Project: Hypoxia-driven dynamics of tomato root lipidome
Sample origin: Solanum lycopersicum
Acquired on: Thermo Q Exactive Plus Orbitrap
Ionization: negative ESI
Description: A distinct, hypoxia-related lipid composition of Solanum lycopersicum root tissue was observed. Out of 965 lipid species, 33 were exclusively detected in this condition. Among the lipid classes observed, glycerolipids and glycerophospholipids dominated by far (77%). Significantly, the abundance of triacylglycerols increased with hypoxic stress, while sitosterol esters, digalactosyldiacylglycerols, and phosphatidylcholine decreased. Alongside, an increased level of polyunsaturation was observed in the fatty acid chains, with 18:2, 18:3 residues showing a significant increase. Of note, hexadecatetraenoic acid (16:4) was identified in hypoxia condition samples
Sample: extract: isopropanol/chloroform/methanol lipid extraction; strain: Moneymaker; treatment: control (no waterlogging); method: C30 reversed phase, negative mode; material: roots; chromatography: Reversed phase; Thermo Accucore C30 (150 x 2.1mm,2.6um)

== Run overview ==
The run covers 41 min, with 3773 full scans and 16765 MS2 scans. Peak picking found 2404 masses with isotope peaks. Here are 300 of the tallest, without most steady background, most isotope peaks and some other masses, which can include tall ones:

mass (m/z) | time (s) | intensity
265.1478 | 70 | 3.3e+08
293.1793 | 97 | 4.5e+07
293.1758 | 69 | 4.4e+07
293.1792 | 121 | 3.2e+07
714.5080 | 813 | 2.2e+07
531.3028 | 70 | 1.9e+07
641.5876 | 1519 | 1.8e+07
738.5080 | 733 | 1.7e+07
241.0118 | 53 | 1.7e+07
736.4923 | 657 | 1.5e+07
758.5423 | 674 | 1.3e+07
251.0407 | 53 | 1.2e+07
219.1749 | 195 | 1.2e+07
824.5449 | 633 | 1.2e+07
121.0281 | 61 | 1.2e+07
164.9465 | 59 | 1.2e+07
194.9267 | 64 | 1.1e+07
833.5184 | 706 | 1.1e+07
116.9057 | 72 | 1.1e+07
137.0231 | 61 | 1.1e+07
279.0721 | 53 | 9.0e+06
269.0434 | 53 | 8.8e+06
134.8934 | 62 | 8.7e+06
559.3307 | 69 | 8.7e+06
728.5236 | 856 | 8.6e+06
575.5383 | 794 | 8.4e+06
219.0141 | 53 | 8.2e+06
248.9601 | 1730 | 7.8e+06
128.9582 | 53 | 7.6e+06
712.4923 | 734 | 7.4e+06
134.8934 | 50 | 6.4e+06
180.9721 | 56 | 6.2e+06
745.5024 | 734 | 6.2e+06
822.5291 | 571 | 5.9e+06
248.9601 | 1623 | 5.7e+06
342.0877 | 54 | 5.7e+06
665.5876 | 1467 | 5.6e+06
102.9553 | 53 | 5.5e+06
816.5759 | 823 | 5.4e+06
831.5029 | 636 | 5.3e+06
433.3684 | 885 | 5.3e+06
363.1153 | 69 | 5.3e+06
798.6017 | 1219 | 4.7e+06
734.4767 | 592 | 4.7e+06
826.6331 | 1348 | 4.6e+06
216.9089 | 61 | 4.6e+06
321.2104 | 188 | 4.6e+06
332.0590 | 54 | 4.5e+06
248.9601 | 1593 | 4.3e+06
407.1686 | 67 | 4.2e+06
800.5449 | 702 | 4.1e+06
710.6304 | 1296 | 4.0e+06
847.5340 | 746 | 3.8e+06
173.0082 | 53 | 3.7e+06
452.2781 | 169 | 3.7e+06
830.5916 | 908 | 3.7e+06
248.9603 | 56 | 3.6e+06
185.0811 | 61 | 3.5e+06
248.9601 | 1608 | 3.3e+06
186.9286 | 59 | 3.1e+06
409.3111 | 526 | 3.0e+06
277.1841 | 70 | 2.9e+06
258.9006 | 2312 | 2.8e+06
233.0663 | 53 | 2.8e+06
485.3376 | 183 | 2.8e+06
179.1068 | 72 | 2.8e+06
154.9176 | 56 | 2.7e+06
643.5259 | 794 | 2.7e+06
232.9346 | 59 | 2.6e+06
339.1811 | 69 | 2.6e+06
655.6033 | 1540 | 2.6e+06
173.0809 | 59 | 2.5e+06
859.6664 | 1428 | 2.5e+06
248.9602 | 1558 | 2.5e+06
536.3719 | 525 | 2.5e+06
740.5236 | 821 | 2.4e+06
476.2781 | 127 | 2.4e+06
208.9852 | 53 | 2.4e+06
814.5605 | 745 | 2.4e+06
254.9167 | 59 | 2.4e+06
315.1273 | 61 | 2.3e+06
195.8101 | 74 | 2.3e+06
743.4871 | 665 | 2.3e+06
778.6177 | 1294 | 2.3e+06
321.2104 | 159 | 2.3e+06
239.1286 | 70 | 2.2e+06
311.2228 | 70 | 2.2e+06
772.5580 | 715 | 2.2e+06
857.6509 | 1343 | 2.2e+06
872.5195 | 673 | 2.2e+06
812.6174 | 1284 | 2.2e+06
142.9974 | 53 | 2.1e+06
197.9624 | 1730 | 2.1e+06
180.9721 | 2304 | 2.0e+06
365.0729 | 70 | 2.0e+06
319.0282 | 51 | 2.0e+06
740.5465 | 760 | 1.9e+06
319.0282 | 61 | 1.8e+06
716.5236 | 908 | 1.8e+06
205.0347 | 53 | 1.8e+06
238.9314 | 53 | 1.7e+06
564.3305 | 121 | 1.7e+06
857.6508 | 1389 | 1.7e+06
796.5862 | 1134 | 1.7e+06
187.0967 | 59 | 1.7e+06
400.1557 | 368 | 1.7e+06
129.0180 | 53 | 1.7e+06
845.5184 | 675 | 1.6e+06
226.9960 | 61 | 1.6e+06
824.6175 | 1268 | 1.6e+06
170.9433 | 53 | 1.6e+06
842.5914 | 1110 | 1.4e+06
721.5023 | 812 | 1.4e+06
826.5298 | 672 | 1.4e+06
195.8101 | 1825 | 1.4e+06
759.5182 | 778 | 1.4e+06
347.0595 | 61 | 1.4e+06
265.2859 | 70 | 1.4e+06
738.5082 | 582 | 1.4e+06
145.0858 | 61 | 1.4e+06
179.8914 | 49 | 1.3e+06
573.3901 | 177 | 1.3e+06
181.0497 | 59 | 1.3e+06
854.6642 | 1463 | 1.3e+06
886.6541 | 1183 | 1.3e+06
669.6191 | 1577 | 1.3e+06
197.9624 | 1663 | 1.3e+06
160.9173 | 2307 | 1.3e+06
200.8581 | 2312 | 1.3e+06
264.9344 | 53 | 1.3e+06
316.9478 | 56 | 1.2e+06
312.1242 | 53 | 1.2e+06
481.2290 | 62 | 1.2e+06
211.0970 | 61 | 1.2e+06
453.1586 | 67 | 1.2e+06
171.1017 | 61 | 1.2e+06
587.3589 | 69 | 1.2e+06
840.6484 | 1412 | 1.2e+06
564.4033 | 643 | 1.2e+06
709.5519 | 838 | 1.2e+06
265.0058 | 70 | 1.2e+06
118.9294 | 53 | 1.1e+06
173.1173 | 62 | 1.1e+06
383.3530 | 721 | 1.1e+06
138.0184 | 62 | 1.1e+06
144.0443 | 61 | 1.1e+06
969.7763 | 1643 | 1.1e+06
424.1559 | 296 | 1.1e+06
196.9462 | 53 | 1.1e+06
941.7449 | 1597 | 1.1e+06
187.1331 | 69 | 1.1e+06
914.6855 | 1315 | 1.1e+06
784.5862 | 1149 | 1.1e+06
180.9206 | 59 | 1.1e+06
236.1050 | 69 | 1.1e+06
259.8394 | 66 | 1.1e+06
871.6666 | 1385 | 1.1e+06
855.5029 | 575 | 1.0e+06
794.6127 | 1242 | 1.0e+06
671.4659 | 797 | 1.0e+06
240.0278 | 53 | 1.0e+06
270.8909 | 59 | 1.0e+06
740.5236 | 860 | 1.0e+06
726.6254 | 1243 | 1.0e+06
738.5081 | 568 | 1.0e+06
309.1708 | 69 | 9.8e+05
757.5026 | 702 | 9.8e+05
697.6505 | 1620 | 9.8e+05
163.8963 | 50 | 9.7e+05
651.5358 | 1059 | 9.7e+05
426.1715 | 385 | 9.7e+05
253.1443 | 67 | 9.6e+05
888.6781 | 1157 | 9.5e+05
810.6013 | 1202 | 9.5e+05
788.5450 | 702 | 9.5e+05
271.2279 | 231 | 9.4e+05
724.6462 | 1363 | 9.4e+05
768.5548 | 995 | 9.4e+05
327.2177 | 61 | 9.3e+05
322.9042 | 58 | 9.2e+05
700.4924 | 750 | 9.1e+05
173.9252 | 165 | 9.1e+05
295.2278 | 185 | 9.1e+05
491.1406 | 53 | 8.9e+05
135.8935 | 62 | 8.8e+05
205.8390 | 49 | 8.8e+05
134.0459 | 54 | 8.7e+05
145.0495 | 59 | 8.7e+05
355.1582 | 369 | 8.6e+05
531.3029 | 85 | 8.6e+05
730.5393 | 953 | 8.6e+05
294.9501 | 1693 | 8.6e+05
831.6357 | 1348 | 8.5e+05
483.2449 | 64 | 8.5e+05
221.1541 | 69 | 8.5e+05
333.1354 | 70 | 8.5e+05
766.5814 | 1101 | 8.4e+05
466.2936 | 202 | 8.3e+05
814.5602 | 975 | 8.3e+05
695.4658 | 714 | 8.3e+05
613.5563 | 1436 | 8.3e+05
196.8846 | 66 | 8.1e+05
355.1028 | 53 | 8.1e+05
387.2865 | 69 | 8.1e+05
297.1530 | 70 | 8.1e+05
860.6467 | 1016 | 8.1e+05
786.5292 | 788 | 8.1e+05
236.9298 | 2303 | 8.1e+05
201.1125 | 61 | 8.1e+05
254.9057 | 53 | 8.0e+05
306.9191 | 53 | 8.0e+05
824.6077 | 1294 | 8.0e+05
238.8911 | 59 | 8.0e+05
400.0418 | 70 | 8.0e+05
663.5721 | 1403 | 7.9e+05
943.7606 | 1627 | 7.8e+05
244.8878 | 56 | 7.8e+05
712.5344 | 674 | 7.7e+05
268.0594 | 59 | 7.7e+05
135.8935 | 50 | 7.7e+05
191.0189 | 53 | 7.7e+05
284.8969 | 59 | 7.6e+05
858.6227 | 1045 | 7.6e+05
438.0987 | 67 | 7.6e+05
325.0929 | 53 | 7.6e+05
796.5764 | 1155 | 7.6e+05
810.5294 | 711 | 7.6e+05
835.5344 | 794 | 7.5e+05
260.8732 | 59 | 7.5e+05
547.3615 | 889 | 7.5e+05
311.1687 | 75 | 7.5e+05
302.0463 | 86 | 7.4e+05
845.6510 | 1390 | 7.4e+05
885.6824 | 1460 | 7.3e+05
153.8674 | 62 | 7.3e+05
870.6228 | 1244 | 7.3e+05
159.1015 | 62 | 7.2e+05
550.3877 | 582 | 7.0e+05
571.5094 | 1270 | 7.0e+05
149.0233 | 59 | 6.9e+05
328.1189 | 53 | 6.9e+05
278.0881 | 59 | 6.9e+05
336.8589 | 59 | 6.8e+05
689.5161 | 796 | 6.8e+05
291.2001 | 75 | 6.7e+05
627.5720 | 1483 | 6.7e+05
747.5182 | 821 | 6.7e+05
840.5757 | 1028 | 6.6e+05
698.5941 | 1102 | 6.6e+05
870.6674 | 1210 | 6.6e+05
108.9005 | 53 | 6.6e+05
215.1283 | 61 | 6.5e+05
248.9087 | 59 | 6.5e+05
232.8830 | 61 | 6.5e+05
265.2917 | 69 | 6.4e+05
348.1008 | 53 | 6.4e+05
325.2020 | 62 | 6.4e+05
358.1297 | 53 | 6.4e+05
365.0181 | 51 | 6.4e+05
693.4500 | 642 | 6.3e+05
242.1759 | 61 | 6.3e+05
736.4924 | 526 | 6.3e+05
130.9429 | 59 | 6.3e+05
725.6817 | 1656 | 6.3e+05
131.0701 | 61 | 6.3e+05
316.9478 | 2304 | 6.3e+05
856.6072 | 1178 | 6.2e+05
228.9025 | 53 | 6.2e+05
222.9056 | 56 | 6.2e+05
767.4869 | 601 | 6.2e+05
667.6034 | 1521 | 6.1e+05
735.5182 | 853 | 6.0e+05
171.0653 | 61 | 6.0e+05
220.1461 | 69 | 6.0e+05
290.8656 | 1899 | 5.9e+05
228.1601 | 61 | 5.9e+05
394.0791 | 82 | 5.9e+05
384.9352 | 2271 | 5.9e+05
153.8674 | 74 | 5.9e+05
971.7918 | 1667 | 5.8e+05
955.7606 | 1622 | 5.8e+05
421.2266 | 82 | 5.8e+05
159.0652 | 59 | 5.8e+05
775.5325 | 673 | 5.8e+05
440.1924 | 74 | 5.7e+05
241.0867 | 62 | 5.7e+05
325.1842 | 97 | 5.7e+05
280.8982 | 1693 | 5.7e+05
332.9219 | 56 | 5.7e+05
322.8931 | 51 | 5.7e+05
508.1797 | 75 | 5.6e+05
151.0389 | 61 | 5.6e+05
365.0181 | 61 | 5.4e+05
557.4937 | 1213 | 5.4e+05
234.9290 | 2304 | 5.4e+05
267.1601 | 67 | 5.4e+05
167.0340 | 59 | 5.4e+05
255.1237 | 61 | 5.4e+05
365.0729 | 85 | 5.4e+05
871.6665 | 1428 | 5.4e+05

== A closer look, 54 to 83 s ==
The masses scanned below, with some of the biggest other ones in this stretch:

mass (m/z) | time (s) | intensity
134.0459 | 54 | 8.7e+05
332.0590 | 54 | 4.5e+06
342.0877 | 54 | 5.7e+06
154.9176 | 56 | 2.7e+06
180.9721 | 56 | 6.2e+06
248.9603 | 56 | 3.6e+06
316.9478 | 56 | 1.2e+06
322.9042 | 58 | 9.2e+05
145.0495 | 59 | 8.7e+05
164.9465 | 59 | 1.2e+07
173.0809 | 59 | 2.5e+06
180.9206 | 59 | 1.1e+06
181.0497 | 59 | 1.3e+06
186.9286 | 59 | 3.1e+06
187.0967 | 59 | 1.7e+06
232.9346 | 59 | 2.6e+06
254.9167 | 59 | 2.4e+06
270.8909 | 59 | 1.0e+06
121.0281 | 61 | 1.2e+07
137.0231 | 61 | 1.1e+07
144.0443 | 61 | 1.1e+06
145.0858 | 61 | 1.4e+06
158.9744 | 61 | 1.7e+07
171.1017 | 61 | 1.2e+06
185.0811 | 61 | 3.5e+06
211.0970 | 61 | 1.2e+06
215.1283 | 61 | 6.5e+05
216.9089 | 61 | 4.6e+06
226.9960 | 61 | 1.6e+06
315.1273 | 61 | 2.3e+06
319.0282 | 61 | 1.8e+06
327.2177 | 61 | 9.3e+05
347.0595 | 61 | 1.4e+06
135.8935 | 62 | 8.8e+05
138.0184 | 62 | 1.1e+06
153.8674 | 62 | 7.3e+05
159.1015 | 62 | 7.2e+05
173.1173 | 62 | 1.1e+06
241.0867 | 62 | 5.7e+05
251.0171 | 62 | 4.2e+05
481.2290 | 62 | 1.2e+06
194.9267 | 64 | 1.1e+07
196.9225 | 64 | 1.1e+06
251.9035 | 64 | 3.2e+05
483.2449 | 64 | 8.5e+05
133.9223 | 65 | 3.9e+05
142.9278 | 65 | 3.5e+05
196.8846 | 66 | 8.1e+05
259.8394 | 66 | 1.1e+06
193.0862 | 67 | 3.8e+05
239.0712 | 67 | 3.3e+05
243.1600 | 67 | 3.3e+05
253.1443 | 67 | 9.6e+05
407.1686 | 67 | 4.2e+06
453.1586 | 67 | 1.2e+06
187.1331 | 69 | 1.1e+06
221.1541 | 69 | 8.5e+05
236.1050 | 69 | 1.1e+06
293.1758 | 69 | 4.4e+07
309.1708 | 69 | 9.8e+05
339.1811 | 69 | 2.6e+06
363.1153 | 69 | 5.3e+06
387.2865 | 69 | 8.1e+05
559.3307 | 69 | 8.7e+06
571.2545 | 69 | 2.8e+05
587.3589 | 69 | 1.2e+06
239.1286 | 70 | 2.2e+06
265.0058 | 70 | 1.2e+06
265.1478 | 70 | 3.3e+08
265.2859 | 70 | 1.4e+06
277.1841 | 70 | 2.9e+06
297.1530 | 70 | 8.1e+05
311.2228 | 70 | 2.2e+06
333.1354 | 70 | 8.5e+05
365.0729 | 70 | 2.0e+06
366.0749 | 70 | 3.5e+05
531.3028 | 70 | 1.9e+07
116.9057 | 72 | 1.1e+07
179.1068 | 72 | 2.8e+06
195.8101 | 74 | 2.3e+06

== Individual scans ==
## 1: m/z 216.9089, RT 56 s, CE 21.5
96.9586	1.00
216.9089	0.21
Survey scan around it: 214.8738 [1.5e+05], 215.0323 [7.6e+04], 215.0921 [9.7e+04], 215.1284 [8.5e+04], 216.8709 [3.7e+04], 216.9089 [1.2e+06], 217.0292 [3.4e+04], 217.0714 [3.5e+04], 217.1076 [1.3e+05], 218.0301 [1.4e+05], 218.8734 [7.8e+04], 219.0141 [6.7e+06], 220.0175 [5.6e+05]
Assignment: Reads as inorganic or metal-containing ion. This scan alone may not settle the call. Estimated probability 0.77.

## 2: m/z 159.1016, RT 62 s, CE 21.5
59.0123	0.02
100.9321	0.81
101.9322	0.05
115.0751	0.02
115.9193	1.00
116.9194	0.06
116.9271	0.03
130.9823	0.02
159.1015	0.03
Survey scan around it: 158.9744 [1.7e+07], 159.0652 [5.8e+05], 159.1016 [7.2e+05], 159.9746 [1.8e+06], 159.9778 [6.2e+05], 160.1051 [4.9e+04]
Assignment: Reads as inorganic or metal-containing ion. Estimated probability 0.80. The spectrum may be mixed.

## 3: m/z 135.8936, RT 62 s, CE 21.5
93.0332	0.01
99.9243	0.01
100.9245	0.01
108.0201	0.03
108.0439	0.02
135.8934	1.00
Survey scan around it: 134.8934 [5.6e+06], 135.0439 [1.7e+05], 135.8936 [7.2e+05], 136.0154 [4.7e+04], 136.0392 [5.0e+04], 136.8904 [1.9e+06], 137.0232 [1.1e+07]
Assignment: Reads as inorganic or metal-containing ion. This scan alone may not settle the call. Estimated probability 0.78.

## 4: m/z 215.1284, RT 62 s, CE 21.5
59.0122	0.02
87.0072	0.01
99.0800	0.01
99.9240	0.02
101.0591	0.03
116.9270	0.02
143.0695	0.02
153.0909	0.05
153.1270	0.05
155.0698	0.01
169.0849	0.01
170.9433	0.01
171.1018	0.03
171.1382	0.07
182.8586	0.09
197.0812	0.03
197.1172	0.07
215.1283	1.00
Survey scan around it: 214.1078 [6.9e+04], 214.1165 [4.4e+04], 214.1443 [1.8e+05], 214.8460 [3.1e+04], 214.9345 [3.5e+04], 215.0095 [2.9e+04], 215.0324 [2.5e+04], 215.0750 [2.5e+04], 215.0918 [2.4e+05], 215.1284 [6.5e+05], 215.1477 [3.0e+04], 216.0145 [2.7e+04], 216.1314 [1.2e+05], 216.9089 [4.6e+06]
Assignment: Tentative composition C11H19O4-.

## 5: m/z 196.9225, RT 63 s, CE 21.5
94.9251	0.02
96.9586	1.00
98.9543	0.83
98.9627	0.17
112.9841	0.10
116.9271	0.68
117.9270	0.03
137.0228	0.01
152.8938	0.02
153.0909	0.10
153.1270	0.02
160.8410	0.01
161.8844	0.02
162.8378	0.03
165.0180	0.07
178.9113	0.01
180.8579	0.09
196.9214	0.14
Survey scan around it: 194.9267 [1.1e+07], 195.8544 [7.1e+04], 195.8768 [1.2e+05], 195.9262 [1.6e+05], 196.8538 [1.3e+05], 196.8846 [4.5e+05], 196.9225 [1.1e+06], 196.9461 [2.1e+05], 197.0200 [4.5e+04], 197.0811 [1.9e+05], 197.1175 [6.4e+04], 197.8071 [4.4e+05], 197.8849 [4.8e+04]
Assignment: Reads as inorganic or metal-containing ion. Estimated probability 0.80. The spectrum may be mixed.

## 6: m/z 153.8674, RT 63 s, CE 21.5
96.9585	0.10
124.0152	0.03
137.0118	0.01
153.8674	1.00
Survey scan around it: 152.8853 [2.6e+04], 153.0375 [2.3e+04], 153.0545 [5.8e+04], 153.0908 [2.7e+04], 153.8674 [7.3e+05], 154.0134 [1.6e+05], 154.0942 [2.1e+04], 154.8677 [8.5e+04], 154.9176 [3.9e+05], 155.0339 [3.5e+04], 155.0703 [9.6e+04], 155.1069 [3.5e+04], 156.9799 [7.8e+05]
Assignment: Reads as inorganic or metal-containing ion. This scan alone may not settle the call. Estimated probability 0.78.

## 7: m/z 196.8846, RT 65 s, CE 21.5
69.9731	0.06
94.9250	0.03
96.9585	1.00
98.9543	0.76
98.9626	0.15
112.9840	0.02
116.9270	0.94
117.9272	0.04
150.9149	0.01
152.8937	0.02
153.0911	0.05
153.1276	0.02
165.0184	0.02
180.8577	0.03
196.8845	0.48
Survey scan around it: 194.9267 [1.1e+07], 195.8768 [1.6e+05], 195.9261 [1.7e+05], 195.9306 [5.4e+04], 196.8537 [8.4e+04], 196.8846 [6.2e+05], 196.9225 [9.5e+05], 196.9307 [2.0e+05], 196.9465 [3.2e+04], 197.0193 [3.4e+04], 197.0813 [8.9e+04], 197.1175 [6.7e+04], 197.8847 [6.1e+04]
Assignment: Reads as inorganic or metal-containing ion. Estimated probability 0.80. The spectrum may be mixed.

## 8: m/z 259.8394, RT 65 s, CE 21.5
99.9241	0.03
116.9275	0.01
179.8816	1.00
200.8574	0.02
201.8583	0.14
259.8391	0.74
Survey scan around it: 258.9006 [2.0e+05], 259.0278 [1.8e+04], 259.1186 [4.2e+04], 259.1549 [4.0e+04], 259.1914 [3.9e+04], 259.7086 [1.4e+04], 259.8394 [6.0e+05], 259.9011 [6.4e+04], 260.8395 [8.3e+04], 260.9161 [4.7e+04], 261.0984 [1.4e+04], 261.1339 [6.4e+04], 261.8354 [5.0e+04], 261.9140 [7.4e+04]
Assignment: Reads as inorganic or metal-containing ion. Estimated probability 0.80.

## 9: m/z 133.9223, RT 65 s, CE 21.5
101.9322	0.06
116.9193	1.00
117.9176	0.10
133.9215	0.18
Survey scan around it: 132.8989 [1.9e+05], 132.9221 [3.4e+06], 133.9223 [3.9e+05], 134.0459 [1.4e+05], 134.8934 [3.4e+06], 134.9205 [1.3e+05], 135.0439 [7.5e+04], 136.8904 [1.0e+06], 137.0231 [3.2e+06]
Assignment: Reads as inorganic or metal-containing ion. Estimated probability 0.80.

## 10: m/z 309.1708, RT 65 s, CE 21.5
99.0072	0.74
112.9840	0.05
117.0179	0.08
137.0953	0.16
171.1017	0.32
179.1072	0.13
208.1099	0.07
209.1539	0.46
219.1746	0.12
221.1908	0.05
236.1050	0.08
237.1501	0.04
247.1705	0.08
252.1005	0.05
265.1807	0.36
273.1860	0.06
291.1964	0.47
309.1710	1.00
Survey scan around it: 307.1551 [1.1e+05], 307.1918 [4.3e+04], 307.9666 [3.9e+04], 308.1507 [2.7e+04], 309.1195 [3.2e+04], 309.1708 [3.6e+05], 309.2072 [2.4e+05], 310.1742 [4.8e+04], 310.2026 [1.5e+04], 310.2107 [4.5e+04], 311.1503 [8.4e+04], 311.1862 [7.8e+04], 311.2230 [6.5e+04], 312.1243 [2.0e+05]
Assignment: Likely formula C17H26O5 ([M-H]-, ion C17H25O5-). Estimated probability 0.88.
Peak formulas, by exact mass:
  171.1017 C9H15O3-
  179.1072 C11H15O2-
  209.1539 C13H21O2-
  219.1746 C15H23O- (C2H2O4 lost)
  221.1908 C15H25O- (C2O4 lost)
  236.1050 C13H16O4-•
  237.1501 C14H21O3- (C3H4O2 lost)
  247.1705 C16H23O2- (CH2O3 lost)
  265.1807 C16H25O3- (CO2 lost)
  309.1710 C17H25O5- precursor

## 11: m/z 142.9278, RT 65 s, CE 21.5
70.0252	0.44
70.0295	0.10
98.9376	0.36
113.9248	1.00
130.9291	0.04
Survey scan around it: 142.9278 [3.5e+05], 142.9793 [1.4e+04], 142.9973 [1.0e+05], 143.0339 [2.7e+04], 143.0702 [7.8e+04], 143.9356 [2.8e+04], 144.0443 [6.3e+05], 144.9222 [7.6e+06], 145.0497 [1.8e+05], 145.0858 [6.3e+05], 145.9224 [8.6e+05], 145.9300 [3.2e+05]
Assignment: Reads as inorganic or metal-containing ion. This scan alone may not settle the call. Estimated probability 0.78.

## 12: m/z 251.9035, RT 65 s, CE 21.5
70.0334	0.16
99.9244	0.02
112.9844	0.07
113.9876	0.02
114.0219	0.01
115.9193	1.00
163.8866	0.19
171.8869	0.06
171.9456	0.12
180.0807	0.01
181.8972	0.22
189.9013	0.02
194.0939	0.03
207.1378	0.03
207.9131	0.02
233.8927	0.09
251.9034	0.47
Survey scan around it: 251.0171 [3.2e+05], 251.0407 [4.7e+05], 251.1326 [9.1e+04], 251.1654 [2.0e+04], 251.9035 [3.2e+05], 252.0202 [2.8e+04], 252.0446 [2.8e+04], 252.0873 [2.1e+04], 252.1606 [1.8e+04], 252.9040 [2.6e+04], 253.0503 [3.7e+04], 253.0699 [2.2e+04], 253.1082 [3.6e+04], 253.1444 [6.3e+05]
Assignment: Reads as inorganic or metal-containing ion. Estimated probability 0.80.

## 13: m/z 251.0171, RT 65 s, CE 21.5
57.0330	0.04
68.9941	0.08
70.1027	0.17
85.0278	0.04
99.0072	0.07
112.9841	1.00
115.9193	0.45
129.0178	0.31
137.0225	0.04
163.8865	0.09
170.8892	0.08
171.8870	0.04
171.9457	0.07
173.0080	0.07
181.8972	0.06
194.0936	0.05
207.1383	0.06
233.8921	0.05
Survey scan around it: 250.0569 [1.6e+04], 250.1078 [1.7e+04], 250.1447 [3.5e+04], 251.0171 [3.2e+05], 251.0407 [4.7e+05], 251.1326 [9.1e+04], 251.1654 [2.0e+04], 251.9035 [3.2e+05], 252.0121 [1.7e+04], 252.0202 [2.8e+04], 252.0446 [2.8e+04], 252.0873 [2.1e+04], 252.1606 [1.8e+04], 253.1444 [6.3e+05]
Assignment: Tentative composition C9H6F3O5-. This ion alone may not settle the call. The spectrum may be mixed.

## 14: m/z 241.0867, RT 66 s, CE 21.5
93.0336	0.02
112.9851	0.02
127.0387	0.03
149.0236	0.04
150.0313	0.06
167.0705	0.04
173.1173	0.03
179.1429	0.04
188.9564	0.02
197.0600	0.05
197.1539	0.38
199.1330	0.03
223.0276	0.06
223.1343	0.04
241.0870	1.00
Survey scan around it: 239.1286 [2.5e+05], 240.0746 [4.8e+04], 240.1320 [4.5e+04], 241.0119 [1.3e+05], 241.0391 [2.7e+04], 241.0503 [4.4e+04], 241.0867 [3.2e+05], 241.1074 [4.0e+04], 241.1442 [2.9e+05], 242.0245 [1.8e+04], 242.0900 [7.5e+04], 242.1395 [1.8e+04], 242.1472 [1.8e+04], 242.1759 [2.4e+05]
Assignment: The ion is C15H13O3-. May be an in-source fragment. The spectrum may be mixed.

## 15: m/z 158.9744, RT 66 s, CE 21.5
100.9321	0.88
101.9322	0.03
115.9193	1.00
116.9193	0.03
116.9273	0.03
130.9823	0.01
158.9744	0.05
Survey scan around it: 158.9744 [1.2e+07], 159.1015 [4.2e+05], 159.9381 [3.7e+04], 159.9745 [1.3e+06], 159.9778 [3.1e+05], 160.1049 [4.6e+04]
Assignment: Reads as inorganic or metal-containing ion. Estimated probability 0.80.

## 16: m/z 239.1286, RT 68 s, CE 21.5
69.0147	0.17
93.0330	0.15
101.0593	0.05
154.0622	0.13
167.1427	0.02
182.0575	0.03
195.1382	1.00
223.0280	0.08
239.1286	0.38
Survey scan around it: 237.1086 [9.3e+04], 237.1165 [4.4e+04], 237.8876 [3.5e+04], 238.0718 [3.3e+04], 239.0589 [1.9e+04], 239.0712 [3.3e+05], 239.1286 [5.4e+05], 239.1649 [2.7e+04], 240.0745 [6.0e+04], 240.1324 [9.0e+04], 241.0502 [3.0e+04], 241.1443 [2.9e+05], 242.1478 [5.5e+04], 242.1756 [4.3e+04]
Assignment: Likely formula C13H20O4 ([M-H]-, ion C13H19O4-). This scan alone may not settle the call. Estimated probability 0.81.
Peak formulas, by exact mass:
  195.1382 C12H19O2- (CO2 lost)
  239.1286 C13H19O4- precursor

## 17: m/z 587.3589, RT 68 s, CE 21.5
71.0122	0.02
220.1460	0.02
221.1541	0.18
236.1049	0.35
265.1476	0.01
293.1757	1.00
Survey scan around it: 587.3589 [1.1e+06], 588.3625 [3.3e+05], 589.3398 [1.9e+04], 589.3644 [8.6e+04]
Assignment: Tentative composition C34H51O8-. Estimated probability 0.77.
Peak formulas, by exact mass:
  221.1541 C14H21O2-
  236.1049 C13H16O4-•
  293.1757 C17H25O4-

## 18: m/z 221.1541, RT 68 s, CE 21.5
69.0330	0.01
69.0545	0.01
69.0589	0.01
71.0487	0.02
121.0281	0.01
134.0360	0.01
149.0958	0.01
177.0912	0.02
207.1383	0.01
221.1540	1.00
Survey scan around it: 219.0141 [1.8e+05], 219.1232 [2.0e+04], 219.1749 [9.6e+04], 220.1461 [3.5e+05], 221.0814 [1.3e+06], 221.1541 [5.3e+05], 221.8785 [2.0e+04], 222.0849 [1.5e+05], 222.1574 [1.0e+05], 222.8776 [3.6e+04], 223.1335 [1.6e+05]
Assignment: Comes out with scan 17, whose fragments include this mass, so it may be a piece formed before the scan. Going by this scan only: Tentative composition C14H21O2-. This scan alone may not settle the call. The spectrum may be mixed.

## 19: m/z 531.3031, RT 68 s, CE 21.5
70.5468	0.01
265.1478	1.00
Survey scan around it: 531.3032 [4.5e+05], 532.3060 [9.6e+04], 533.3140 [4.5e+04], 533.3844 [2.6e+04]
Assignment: The ion is C24H51O8S2-. Estimated probability 0.98. Likely class: Organic sulfuric acids and derivatives. This ion alone may not settle the call.
Peak formulas, by exact mass:
  265.1478 C12H25O4S-

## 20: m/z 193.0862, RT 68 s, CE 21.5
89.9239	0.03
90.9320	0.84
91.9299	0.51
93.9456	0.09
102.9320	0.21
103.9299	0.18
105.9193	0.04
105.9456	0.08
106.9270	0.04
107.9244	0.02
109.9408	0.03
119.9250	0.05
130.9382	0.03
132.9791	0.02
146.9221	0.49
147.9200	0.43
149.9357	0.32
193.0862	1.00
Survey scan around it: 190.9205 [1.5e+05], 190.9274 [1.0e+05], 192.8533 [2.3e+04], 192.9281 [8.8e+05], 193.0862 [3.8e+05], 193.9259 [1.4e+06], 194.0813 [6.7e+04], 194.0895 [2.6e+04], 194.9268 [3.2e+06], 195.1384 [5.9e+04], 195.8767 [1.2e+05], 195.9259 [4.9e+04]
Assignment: Reads as inorganic or metal-containing ion. Estimated probability 0.80. The spectrum may be mixed.

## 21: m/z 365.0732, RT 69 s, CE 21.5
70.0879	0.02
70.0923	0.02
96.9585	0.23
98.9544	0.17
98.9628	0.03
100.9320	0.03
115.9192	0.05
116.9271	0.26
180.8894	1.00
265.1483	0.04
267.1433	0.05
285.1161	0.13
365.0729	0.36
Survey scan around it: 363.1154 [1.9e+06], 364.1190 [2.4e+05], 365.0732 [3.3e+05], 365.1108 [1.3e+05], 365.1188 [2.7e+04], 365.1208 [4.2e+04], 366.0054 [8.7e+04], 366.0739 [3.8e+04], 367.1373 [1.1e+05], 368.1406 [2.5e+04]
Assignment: Reads as inorganic or metal-containing ion. Estimated probability 0.80.

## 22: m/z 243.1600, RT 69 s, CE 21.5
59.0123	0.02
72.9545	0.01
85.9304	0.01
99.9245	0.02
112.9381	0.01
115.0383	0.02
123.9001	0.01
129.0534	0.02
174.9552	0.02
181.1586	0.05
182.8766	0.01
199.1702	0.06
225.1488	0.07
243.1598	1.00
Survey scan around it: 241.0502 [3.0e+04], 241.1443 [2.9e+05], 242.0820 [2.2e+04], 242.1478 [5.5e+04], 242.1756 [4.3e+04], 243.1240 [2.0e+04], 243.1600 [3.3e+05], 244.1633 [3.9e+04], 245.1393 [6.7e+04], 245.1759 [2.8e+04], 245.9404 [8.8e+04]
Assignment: Likely formula C13H24O4 ([M-H]-, ion C13H23O4-). Estimated probability 0.76. Likely class: Fatty Acyls. This scan alone may not settle the call.
Peak formulas, by exact mass:
  181.1586 C12H21O- (CH2O3 lost)
  199.1702 C12H23O2- (CO2 lost)
  225.1488 C13H21O3- (H2O lost)
  243.1598 C13H23O4- precursor

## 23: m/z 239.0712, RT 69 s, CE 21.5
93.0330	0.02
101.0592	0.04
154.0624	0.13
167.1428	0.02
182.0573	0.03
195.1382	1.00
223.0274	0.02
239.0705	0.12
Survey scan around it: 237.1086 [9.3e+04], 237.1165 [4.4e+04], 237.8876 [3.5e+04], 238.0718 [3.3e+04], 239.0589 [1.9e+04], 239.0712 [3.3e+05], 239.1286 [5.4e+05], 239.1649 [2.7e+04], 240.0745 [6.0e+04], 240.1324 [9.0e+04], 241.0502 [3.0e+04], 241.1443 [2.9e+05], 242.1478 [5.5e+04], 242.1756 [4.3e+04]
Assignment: Tentative composition C15H11O3-. Much of the strong signal is not assigned to this ion. The spectrum may be mixed.

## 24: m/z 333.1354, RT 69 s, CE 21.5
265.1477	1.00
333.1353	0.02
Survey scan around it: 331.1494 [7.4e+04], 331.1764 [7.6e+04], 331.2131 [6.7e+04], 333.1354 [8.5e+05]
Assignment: [M-H+HCOONa]- of C12H26O4S; probably Dodecyl sulfate, CCCCCCCCCCCCOS(=O)(=O)O or a near isomer. Estimated probability 0.85. Likely class: Organic sulfuric acids and derivatives. This ion alone may not settle the call.
Peak formulas, by exact mass:
  265.1477 C12H25O4S- (CHNaO2 lost)
  333.1353 C13H26NaO6S- precursor

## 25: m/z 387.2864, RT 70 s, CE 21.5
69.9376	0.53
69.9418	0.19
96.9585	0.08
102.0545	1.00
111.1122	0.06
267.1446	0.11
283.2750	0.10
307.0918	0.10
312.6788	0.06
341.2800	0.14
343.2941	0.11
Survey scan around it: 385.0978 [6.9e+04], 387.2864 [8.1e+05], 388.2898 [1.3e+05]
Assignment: Tentative composition C20H39N2O5-.

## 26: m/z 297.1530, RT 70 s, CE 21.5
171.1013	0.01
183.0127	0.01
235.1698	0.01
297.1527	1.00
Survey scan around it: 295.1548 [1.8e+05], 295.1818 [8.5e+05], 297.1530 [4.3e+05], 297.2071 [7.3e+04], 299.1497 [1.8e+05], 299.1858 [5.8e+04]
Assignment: Likely formula C16H26O3S ([M-H]-, ion C16H25O3S-). This scan alone may not settle the call. Estimated probability 0.88.
Peak formulas, by exact mass:
  183.0127 C8H7O3S-
  235.1698 C15H23O2- (CH2OS lost)
  297.1527 C16H25O3S- precursor
Possible structures for C16H26O3S [M-H]- (probability):
  4-decylbenzenesulfonic acid, CCCCCCCCCCc1ccc(S(=O)(=O)O)cc1 9%
  2-decylbenzenesulfonic acid, CCCCCCCCCCc1ccccc1S(=O)(=O)O 8%
  something else 83%

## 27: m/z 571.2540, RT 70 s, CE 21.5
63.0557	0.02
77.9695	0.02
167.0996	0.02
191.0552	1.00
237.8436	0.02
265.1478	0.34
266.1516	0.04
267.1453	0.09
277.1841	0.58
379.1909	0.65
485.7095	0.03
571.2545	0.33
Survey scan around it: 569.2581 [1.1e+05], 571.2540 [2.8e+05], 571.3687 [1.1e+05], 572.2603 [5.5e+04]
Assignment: Tentative composition C31H39O10-. Estimated probability 0.50.
Peak formulas, by exact mass:
  191.0552 C7H11O6-
  267.1453 C11H23O7-
  379.1909 C24H27O4-
  571.2545 C31H39O10- precursor

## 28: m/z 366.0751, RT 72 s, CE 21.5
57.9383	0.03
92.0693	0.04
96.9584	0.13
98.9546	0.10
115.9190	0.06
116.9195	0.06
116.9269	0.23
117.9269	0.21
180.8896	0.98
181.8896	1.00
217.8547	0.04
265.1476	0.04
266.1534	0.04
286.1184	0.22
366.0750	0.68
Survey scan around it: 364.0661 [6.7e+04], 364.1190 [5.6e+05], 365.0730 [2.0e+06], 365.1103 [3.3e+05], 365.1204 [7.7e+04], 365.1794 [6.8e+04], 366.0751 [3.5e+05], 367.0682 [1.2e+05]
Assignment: Reads as inorganic or metal-containing ion. Estimated probability 0.65.

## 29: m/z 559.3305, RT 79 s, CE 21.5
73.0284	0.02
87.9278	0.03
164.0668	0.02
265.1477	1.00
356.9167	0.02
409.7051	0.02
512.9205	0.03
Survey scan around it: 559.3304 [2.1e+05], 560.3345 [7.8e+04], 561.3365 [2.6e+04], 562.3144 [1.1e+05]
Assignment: Candidate ion formulas, none certain: C29H51O8S- 0.58. Top candidate: [M-H]- of C29H52O8S. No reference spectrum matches.

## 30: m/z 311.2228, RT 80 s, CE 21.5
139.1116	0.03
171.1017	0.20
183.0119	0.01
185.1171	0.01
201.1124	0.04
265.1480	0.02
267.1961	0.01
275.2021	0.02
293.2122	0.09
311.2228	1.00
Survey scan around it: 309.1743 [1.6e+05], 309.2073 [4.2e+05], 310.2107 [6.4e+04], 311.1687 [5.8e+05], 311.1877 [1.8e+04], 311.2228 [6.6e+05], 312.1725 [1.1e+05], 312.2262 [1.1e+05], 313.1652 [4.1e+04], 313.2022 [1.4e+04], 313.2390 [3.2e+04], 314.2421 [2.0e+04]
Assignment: Likely formula C18H32O4 ([M-H]-, ion C18H31O4-). Estimated probability 0.98.
Peak formulas, by exact mass:
  171.1017 C9H15O3-
  201.1124 C10H17O4-
  275.2021 C18H27O2- (2 H2O lost)
  293.2122 C18H29O3- (H2O lost)
  311.2228 C18H31O4- precursor
Possible structures for C18H32O4 [M-H]- (probability):
  CCCCCC1OC1CC1OC1CCCCCCCC(=O)O 18%
  something else 82%

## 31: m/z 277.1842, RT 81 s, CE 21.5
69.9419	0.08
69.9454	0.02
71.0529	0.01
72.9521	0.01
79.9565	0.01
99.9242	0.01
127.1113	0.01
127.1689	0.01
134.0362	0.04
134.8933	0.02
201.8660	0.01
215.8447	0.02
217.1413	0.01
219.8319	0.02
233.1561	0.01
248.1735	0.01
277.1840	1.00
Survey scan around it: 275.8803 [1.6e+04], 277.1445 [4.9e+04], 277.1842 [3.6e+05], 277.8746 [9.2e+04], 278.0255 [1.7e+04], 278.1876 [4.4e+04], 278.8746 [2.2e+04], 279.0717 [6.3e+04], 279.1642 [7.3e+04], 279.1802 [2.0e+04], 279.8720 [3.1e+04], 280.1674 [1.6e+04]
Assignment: Tentative composition C14H29O3S-. This scan alone may not settle the call.

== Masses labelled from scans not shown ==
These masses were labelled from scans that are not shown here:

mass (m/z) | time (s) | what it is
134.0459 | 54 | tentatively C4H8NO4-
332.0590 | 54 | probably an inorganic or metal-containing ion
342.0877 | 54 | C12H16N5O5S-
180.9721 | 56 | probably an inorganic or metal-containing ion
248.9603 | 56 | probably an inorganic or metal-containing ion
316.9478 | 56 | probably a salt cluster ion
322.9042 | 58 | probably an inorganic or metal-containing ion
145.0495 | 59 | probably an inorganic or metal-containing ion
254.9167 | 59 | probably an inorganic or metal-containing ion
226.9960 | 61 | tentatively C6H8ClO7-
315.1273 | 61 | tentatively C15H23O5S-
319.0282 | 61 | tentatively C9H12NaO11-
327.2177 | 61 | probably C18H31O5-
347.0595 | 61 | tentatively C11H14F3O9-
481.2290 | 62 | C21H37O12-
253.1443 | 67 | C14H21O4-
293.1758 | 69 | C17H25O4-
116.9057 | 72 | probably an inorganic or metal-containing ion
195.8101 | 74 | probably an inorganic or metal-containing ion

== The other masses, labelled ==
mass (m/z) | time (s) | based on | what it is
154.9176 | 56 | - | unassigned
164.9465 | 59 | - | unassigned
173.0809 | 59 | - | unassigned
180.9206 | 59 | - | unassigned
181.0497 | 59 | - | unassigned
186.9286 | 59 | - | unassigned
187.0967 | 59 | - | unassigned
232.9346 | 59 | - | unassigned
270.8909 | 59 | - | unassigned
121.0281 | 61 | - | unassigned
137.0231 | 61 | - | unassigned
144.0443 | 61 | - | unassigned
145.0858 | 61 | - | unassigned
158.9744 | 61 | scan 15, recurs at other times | probably an inorganic or metal-containing ion (perhaps background, or a peak's tail)
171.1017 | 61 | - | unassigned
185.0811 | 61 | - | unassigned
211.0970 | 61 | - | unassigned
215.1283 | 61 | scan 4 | tentatively C11H19O4-
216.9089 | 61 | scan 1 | probably an inorganic or metal-containing ion
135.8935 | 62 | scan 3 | probably an inorganic or metal-containing ion
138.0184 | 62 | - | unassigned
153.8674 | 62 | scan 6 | probably an inorganic or metal-containing ion
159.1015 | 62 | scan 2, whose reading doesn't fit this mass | unassigned
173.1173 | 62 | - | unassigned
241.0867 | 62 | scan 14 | probably C15H13O3- (the spectrum may be mixed)
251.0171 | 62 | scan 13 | tentatively C9H6F3O5- (the spectrum may be mixed)
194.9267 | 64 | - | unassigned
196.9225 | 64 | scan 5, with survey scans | probably an isotope peak of 194.9267
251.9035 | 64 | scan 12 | probably an inorganic or metal-containing ion
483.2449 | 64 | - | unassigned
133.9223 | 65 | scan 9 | probably an inorganic or metal-containing ion
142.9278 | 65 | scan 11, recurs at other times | probably an inorganic or metal-containing ion (perhaps background, or a peak's tail)
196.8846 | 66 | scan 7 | probably an inorganic or metal-containing ion
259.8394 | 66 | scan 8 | probably an inorganic or metal-containing ion
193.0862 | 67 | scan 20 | probably an inorganic or metal-containing ion
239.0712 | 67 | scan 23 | tentatively C15H11O3- (the spectrum may be mixed)
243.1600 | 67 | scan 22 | probably C13H24O4 [M-H]-
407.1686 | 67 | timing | probably [M+CF3COO]- of the molecule that gives 293.1758 (C17H26O4)
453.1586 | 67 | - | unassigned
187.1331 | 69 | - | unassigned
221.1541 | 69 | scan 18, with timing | C14H21O2-, probably an in-source fragment of the molecule that gives 587.3589 (tentatively C34H51O8-)
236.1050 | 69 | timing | probably an in-source fragment of the molecule that gives 587.3589 (tentatively C34H51O8-)
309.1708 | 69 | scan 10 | probably C17H26O5 [M-H]-
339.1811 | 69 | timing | probably [M+HCOO]- of the molecule that gives 293.1758 (C17H26O4)
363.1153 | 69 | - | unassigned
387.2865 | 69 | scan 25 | tentatively C20H39N2O5-
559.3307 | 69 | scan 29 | unassigned
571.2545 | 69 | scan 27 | tentatively C31H39O10-
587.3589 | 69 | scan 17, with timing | probably [2M-H]- of the molecule that gives 293.1758 (C17H26O4)
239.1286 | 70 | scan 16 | probably C13H20O4 [M-H]-
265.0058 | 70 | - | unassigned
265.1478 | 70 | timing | probably [M-H]- of the molecule that gives 333.1354 (likely Dodecyl sulfate or an isomer), usually a lab contaminant
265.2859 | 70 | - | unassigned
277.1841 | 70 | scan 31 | tentatively C14H29O3S-
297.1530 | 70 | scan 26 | probably C16H26O3S [M-H]-
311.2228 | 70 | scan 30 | probably C18H32O4 [M-H]-
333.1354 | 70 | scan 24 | likely Dodecyl sulfate or an isomer, C12H26O4S [M-H+HCOONa]-, usually a lab contaminant
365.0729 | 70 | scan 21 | probably an inorganic or metal-containing ion
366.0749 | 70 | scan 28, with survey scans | probably an isotope peak of 365.0729
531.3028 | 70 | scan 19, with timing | probably [2M-H]- of the molecule that gives 333.1354 (likely Dodecyl sulfate or an isomer), usually a lab contaminant
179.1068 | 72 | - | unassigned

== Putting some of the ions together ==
- At 69 s, 4 masses probably come from one molecule, C17H26O4: 293.1758 [M-H]-, 339.1811 [M+HCOO]-, 407.1686 [M+CF3COO]- and 587.3589 [2M-H]-.
- At 70 s, 3 masses probably come from one molecule, likely Dodecyl sulfate or an isomer (C12H26O4S), usually a lab contaminant: 333.1354 [M-H+HCOONa]-, 265.1478 [M-H]- and 531.3028 [2M-H]-.